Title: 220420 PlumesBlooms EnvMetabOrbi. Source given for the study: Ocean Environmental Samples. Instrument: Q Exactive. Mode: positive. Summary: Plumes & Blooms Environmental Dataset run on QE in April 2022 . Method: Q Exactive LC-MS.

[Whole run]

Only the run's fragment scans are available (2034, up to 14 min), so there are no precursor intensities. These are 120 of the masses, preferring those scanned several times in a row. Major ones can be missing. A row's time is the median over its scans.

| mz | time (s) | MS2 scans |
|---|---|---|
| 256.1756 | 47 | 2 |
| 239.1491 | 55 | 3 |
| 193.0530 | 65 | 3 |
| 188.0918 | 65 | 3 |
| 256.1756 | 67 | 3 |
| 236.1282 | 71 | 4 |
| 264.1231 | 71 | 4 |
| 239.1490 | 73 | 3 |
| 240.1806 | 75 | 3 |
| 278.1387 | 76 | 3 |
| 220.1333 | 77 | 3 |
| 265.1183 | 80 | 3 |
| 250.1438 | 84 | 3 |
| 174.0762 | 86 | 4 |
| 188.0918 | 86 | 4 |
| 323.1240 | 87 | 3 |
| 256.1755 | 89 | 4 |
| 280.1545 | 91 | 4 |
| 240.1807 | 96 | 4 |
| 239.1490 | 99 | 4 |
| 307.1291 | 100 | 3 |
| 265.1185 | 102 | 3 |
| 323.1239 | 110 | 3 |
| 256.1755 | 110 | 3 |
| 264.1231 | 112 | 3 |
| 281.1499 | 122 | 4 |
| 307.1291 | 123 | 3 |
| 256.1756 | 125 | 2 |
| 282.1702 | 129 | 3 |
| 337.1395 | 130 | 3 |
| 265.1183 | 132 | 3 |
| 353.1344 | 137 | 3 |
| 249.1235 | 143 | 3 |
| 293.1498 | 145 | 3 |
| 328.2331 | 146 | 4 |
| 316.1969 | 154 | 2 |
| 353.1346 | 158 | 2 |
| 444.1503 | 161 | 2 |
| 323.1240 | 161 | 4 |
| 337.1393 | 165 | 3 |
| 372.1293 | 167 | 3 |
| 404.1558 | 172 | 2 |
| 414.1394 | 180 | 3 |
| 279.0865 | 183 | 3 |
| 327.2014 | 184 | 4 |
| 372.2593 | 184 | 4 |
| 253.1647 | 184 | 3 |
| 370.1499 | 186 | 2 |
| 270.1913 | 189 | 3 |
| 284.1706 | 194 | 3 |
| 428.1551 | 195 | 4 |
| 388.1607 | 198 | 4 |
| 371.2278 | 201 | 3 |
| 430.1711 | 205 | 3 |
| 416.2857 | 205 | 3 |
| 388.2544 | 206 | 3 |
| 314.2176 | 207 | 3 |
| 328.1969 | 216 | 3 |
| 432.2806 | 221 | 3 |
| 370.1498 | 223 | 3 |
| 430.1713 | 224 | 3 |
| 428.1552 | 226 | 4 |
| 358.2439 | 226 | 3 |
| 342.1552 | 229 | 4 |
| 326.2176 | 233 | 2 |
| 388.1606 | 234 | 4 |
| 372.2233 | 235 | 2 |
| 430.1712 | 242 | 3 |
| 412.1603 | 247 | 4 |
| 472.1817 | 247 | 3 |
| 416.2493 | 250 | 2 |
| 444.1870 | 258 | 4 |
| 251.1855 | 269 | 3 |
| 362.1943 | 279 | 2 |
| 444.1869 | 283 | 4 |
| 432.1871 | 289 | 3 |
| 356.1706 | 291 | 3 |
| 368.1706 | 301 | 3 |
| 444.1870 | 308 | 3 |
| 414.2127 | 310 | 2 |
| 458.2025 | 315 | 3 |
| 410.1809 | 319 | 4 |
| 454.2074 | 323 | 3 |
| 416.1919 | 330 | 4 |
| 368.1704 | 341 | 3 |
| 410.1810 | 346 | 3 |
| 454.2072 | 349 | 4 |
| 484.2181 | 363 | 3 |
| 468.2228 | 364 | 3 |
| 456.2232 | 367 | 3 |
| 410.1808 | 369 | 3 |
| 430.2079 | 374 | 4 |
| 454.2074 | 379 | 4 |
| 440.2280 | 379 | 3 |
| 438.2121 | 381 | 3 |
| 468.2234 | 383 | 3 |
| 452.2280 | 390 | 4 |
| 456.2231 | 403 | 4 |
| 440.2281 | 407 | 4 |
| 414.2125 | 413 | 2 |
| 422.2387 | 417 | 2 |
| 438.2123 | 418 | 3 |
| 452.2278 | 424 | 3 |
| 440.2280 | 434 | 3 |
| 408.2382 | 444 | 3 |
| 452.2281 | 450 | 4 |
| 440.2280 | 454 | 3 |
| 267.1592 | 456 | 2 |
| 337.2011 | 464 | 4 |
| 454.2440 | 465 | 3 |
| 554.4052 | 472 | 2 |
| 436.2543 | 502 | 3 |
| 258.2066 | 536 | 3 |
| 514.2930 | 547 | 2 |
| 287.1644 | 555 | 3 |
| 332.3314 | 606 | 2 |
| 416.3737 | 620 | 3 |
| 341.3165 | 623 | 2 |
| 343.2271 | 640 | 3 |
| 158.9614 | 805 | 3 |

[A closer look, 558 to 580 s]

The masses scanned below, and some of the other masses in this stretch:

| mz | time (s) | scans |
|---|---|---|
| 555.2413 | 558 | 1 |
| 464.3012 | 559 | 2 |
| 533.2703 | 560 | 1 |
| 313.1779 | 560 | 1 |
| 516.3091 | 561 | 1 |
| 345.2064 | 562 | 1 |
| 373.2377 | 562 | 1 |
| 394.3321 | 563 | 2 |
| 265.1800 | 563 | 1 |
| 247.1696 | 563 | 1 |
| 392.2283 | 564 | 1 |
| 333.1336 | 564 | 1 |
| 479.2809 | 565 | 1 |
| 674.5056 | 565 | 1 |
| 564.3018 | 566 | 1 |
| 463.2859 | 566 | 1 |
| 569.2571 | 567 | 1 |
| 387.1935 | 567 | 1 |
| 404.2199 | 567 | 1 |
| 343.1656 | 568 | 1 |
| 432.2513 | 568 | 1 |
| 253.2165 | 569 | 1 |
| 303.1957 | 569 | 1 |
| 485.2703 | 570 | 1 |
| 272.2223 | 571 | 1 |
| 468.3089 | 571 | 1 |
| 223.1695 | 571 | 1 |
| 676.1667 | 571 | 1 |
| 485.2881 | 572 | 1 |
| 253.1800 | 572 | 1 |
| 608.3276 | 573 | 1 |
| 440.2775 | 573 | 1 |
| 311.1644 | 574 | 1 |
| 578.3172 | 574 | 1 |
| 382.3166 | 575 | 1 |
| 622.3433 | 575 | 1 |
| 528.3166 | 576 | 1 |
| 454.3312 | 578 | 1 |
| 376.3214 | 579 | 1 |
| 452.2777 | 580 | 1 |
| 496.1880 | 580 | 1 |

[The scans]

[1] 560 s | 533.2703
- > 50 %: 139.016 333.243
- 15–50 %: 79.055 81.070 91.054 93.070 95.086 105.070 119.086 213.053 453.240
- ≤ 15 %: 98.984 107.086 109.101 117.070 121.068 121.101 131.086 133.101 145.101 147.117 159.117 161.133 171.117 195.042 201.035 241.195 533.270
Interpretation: Low-mass fragments fit 171.117 C13H15+, 161.133 C12H17+, 159.117 C12H15+, 147.117 C11H15+, 145.101 C11H13+, 133.101 C10H13+, 131.086 C10H11+, 121.101 C9H13+, 119.086 C9H11+, 117.070 C9H9+, 109.101 C8H13+, 107.086 C8H11+, 105.070 C8H9+, 95.086 C7H11+, 93.070 C7H9+, 91.054 C7H7+, 81.070 C6H9+, 79.055 C6H7+. Often a marker: 91.054 (benzyl or tropylium); isomers are possible. Ranked ion formulas (unconfirmed): C26H46O7PS+ 0.11.

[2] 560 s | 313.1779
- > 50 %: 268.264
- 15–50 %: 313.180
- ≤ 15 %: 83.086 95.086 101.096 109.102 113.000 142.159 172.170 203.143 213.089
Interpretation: Ion formula probably C20H25O3+. Some main peaks are unassigned, so the spectrum may be mixed.

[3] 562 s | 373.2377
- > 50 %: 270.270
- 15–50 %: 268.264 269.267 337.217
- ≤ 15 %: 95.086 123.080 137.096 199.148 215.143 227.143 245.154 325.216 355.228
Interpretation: Ion formula C23H33O4+; adduct and structure open. Some main peaks are unassigned, so the spectrum may be mixed.

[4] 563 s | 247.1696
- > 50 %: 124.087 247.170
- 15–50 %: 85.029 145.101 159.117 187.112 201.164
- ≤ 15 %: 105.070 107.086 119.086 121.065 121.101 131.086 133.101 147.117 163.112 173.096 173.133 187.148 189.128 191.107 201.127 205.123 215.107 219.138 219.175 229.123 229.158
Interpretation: Ion formula C16H23O2+; adduct and structure open. This scan alone may not settle the call.

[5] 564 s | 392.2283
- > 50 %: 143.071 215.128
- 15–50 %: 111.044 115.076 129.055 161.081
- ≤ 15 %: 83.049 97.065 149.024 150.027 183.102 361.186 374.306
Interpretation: Likely formula C18H30O8 ([M+NH4]+, ion C18H34NO8+). Confidence 1.00.
Assigned peaks:
- m/z 361.186 C17H29O8+ (CH5N lost)
- m/z 215.128 C11H19O4+
- m/z 183.102 C10H15O3+
- m/z 161.081 C7H13O4+
- m/z 149.024 C8H5O3+
- m/z 143.071 C7H11O3+
- m/z 129.055 C6H9O3+
- m/z 115.076 C6H11O2+
- m/z 111.044 C6H7O2+
- m/z 97.065 C6H9O+
- m/z 83.049 C5H7O+
Chance of each structure for C18H30O8 [M+NH4]+:
- COC(=O)CCCCC(=O)OCCCCOC(=O)CCCCC(=O)OC, p=31%
- none of these, p=69%

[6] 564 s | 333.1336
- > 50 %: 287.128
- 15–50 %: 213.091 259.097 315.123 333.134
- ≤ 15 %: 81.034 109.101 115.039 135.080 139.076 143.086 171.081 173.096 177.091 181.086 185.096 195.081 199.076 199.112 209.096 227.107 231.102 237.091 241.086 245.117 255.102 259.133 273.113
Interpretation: Likely formula C18H20O6 ([M+H]+, ion C18H21O6+). Confidence 0.90.
Assigned peaks:
- m/z 333.134 C18H21O6+ precursor
- m/z 315.123 C18H19O5+ (H2O lost)
- m/z 287.128 C17H19O4+ (CH2O2 lost)
- m/z 273.113 C16H17O4+ (C2H4O2 lost)
- m/z 259.133 C16H19O3+ (C2H2O3 lost)
- m/z 259.097 C15H15O4+ (C3H6O2 lost)
- m/z 255.102 C16H15O3+ (C2H6O3 lost)
- m/z 245.117 C15H17O3+ (C3H4O3 lost)
- m/z 241.086 C15H13O3+ (C3H8O3 lost)
- m/z 227.107 C15H15O2+
- m/z 213.091 C14H13O2+
- m/z 209.096 C15H13O+
- m/z 199.112 C14H15O+
- m/z 199.076 C13H11O2+
- m/z 195.081 C14H11O+
- m/z 185.096 C13H13O+
- m/z 181.086 C10H13O3+
- m/z 177.091 C11H13O2+
- m/z 171.081 C12H11O+
- m/z 135.080 C9H11O+
- m/z 115.039 C5H7O3+

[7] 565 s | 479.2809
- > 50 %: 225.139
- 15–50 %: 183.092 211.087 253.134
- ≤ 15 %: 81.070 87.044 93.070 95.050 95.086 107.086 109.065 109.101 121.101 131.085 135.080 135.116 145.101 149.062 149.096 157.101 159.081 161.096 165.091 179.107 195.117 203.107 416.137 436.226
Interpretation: Low-mass fragments fit 165.091 C10H13O2+, 157.101 C12H13+, 149.096 C10H13O+, 145.101 C11H13+, 135.080 C9H11O+, 131.085 C10H11+, 121.101 C9H13+, 109.101 C8H13+, 109.065 C7H9O+, 107.086 C8H11+, 95.086 C7H11+, 95.050 C6H7O+, 93.070 C7H9+, 87.044 C4H7O2+, 81.070 C6H9+. Ranked ion formulas (unconfirmed): C31H35N4O+ 0.13.

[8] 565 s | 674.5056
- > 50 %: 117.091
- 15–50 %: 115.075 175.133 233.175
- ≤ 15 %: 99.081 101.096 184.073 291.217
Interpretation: Likely PPG (11), CC(O)COC(C)COC(C)COC(C)COC(C)COC(C)COC(C)COC(C)COC(C)COC(C)COC(C)CO (C33H68O12, [M+NH4]+). Confidence 0.71. Class: Organooxygen compounds.
Assigned peaks:
- m/z 233.175 C12H25O4+
- m/z 175.133 C9H19O3+
- m/z 117.091 C6H13O2+
- m/z 115.075 C6H11O2+
- m/z 101.096 C6H13O+
- m/z 99.081 C6H11O+
Chance of each structure for C33H68O12 [M+NH4]+:
- PPG (11), CC(O)COC(C)COC(C)COC(C)COC(C)COC(C)COC(C)COC(C)COC(C)COC(C)COC(C)CO, p=71%
- none of these, p=29%

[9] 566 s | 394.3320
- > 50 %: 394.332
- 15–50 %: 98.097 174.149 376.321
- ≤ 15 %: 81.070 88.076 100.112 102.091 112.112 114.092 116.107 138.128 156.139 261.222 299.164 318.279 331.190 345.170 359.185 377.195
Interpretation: Likely formula C24H43NO3 ([M+H]+, ion C24H44NO3+). Confidence 0.90.
Assigned peaks:
- m/z 394.332 C24H44NO3+ precursor
- m/z 376.321 C24H42NO2+ (H2O lost)
- m/z 318.279 C21H36NO+ (C3H8O2 lost)
- m/z 261.222 C18H29O+
- m/z 174.149 C9H20NO2+
- m/z 156.139 C9H18NO+
- m/z 138.128 C9H16N+
- m/z 116.107 C6H14NO+
- m/z 114.092 C6H12NO+
- m/z 112.112 C7H14N+
- m/z 98.097 C6H12N+
- m/z 88.076 C4H10NO+
- m/z 81.070 C6H9+

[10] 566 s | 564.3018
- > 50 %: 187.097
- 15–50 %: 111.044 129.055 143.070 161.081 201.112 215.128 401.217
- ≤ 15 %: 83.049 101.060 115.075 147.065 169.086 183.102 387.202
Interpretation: Likely formula C26H42O12 ([M+NH4]+, ion C26H46NO12+). Confidence 0.99. Class: Carboxylic acids and derivatives.
Assigned peaks:
- m/z 401.217 C20H33O8+
- m/z 387.202 C19H31O8+
- m/z 215.128 C11H19O4+
- m/z 201.112 C10H17O4+
- m/z 187.097 C9H15O4+
- m/z 183.102 C10H15O3+
- m/z 169.086 C9H13O3+
- m/z 161.081 C7H13O4+
- m/z 147.065 C6H11O4+
- m/z 143.070 C7H11O3+
- m/z 129.055 C6H9O3+
- m/z 115.075 C6H11O2+
- m/z 111.044 C6H7O2+
- m/z 101.060 C5H9O2+
- m/z 83.049 C5H7O+

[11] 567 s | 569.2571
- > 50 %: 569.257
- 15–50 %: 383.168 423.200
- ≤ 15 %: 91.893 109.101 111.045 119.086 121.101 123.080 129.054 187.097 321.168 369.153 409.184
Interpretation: Elutes with scan 10, and together they fit one molecule, C26H42O12, as [M+NH4]+ there and [M+Na]+ here. The ion is then C26H42NaO12+.
Assigned peaks:
- m/z 569.257 C26H42NaO12+ precursor
- m/z 423.200 C20H32NaO8+
- m/z 409.184 C19H30NaO8+
- m/z 383.168 C17H28NaO8+
- m/z 369.153 C16H26NaO8+
- m/z 187.097 C9H15O4+
- m/z 129.054 C6H9O3+
- m/z 123.080 C8H11O+
- m/z 119.086 C9H11+
- m/z 111.045 C6H7O2+

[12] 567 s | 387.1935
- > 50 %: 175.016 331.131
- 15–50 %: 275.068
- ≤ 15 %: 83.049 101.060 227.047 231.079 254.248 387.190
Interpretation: Likely formula C21H26N2O5 ([M+H]+, ion C21H27N2O5+).

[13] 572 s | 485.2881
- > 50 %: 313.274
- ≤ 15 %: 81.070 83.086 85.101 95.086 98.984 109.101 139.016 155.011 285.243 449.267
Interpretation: Tentative: LPG 16:0 (C22H45O9P, [M+H]+). Class: lysophosphatidylglycerol.
Assigned peaks:
- m/z 449.267 C22H42O7P+ (2 H2O lost)
- m/z 313.274 C19H37O3+
- m/z 155.011 C3H8O5P+
- m/z 109.101 C8H13+

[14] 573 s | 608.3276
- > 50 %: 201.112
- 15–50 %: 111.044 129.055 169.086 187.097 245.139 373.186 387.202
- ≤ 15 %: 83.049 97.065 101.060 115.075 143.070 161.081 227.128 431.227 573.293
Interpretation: Likely formula C28H46O13 ([M+NH4]+, ion C28H50NO13+). Confidence 0.99.
Assigned peaks:
- m/z 431.227 C21H35O9+
- m/z 387.202 C19H31O8+
- m/z 373.186 C18H29O8+
- m/z 245.139 C12H21O5+
- m/z 227.128 C12H19O4+
- m/z 201.112 C10H17O4+
- m/z 187.097 C9H15O4+
- m/z 169.086 C9H13O3+
- m/z 161.081 C7H13O4+
- m/z 143.070 C7H11O3+
- m/z 129.055 C6H9O3+
- m/z 115.075 C6H11O2+
- m/z 111.044 C6H7O2+
- m/z 101.060 C5H9O2+
- m/z 83.049 C5H7O+

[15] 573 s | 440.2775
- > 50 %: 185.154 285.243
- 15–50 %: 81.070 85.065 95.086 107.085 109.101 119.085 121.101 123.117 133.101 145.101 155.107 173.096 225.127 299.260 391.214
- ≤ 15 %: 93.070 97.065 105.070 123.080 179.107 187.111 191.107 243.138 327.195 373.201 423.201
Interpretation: Fragments are those of a lysophosphatidylethanolamine. Mass fits LPE 15:0, C20H42NO7P, as [M+H]+.
Assigned peaks:
- m/z 327.195 C17H30NO3P+•
- m/z 285.243 C17H33O3+
- m/z 225.127 C16H17O+
- m/z 191.107 C12H15O2+
- m/z 187.111 C13H15O+
- m/z 185.154 C11H21O2+
- m/z 179.107 C11H15O2+
- m/z 173.096 C12H13O+
- m/z 155.107 C9H15O2+
- m/z 145.101 C11H13+
- m/z 133.101 C10H13+
- m/z 123.117 C9H15+
- m/z 123.080 C8H11O+
- m/z 121.101 C9H13+
- m/z 119.085 C9H11+
- m/z 109.101 C8H13+
- m/z 107.085 C8H11+
- m/z 105.070 C8H9+
- m/z 97.065 C6H9O+
- m/z 95.086 C7H11+
- m/z 93.070 C7H9+
- m/z 85.065 C5H9O+
- m/z 81.070 C6H9+

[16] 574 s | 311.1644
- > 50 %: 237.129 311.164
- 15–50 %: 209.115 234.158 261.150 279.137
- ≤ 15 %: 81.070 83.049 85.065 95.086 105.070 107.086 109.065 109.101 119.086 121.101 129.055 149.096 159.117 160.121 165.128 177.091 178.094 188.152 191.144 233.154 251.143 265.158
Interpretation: Ion formula C20H23O3+; adduct and structure open. Confidence 0.99.
Assigned peaks:
- m/z 311.164 C20H23O3+ precursor
- m/z 261.150 C16H21O3+ (C4H2 lost)
- m/z 251.143 C18H19O+ (C2H4O2 lost)
- m/z 237.129 C17H17O+ (C3H6O2 lost)
- m/z 191.144 C13H19O+
- m/z 177.091 C11H13O2+
- m/z 165.128 C11H17O+
- m/z 159.117 C12H15+
- m/z 149.096 C10H13O+
- m/z 129.055 C6H9O3+
- m/z 121.101 C9H13+
- m/z 119.086 C9H11+
- m/z 109.101 C8H13+
- m/z 109.065 C7H9O+
- m/z 107.086 C8H11+
- m/z 105.070 C8H9+
- m/z 95.086 C7H11+
- m/z 85.065 C5H9O+
- m/z 83.049 C5H7O+
- m/z 81.070 C6H9+

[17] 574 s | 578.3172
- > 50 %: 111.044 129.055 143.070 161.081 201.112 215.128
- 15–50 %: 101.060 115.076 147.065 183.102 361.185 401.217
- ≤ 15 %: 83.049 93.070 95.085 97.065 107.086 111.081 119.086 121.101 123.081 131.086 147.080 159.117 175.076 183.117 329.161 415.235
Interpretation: Likely formula C27H44O12 ([M+NH4]+, ion C27H48NO12+). Confidence 0.96. Class: Carboxylic acids and derivatives.
Assigned peaks:
- m/z 415.235 C24H33NO5+•
- m/z 401.217 C20H33O8+
- m/z 361.185 C17H29O8+
- m/z 329.161 C16H25O7+
- m/z 215.128 C11H19O4+
- m/z 201.112 C10H17O4+
- m/z 183.117 C14H15+
- m/z 183.102 C10H15O3+
- m/z 175.076 C11H11O2+
- m/z 161.081 C7H13O4+
- m/z 159.117 C12H15+
- m/z 147.080 C10H11O+
- m/z 147.065 C6H11O4+
- m/z 143.070 C7H11O3+
- m/z 131.086 C10H11+
- m/z 129.055 C6H9O3+
- m/z 123.081 C8H11O+
- m/z 121.101 C9H13+
- m/z 119.086 C9H11+
- m/z 115.076 C6H11O2+
- m/z 111.081 C7H11O+
- m/z 111.044 C6H7O2+
- m/z 107.086 C8H11+
- m/z 101.060 C5H9O2+
- m/z 97.065 C6H9O+
- m/z 95.085 C7H11+
- m/z 93.070 C7H9+
- m/z 83.049 C5H7O+
Chance of each structure for C27H44O12 [M+NH4]+:
- COC(=O)CCCCC(=O)OCCCCOC(=O)CCCCC(=O)OCCCCOC(=O)CCCCC(=O)O (in silico), p=15%
- none of these, p=85%

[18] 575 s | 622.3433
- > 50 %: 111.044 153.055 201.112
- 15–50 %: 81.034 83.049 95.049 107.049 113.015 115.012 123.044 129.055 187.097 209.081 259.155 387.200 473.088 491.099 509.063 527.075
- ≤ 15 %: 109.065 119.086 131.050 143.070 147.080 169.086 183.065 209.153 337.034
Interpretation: Ion formula probably C29H52NO13+. Confidence 0.57.
Assigned peaks:
- m/z 259.155 C13H23O5+
- m/z 209.153 C13H21O2+
- m/z 209.081 C11H13O4+
- m/z 201.112 C10H17O4+
- m/z 187.097 C9H15O4+
- m/z 183.065 C9H11O4+
- m/z 169.086 C9H13O3+
- m/z 153.055 C8H9O3+
- m/z 147.080 C10H11O+
- m/z 143.070 C7H11O3+
- m/z 131.050 C9H7O+
- m/z 129.055 C6H9O3+
- m/z 123.044 C7H7O2+
- m/z 119.086 C9H11+
- m/z 111.044 C6H7O2+
- m/z 109.065 C7H9O+
- m/z 107.049 C7H7O+
- m/z 95.049 C6H7O+
- m/z 83.049 C5H7O+
- m/z 81.034 C5H5O+

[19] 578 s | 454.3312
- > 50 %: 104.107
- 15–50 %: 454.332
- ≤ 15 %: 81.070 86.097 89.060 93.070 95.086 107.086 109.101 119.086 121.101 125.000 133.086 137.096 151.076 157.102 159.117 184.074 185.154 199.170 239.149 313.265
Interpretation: Likely formula C22H48NO6P ([M+H]+, ion C22H49NO6P+). Confidence 0.95. Class: Glycerophospholipids.
Assigned peaks:
- m/z 454.332 C22H49NO6P+ precursor
- m/z 184.074 C5H15NO4P+
- m/z 125.000 C2H6O4P+
- m/z 121.101 C9H13+
- m/z 109.101 C8H13+
- m/z 104.107 C5H14NO+
- m/z 86.097 C5H12N+
- m/z 81.070 C6H9+

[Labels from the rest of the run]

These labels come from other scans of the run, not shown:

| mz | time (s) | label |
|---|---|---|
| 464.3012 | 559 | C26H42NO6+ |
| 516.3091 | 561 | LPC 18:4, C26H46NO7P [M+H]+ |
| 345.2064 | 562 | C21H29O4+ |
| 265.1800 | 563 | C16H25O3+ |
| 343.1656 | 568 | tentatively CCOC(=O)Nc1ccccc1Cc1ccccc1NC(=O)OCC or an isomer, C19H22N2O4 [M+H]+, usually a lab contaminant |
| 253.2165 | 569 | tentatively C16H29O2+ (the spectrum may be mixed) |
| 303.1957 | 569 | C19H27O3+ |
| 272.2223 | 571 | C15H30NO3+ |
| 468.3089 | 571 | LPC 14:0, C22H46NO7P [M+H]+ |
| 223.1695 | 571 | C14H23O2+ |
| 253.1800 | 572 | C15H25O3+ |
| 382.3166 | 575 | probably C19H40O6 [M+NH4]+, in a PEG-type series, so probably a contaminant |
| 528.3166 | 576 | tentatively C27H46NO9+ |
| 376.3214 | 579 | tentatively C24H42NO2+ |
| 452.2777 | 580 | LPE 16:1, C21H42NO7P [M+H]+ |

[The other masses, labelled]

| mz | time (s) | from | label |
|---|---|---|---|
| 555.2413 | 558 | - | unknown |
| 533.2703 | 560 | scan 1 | unknown |
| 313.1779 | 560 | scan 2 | tentatively C20H25O3+ (the spectrum may be mixed) |
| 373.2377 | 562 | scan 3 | probably C23H33O4+ (the spectrum may be mixed) |
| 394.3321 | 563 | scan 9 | probably C24H43NO3 [M+H]+ |
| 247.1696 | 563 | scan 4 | probably C16H23O2+ |
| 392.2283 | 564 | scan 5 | probably C18H30O8 [M+NH4]+ |
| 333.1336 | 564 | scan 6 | probably C18H20O6 [M+H]+ |
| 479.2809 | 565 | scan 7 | unknown |
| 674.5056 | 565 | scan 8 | likely PPG (11), C33H68O12 [M+NH4]+, usually a lab contaminant |
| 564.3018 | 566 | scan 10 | probably C26H42O12 [M+NH4]+ |
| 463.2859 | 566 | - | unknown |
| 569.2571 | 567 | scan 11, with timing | probably [M+Na]+ of the molecule that gives 564.3018 (C26H42O12) |
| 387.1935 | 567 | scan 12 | probably C21H26N2O5 [M+H]+ |
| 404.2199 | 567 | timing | probably [M+NH4]+ of the molecule that gives 387.1935 (C21H26N2O5) |
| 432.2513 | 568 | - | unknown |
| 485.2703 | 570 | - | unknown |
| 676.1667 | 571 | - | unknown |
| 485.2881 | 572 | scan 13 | tentatively LPG 16:0 or an isomer, C22H45O9P [M+H]+ |
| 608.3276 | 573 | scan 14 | probably C28H46O13 [M+NH4]+ |
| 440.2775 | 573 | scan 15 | LPE 15:0, C20H42NO7P [M+H]+ |
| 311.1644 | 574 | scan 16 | C20H23O3+ |
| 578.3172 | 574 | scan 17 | probably C27H44O12 [M+NH4]+ |
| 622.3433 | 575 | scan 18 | tentatively C29H52NO13+ |
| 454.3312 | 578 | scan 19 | probably C22H48NO6P [M+H]+ |
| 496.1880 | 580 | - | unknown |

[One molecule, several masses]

- At 566 s, 2 masses probably come from one molecule, C26H42O12: 564.3018 [M+NH4]+ and 569.2571 [M+Na]+.
- At 567 s, 2 masses probably come from one molecule, C21H26N2O5: 387.1935 [M+H]+ and 404.2199 [M+NH4]+.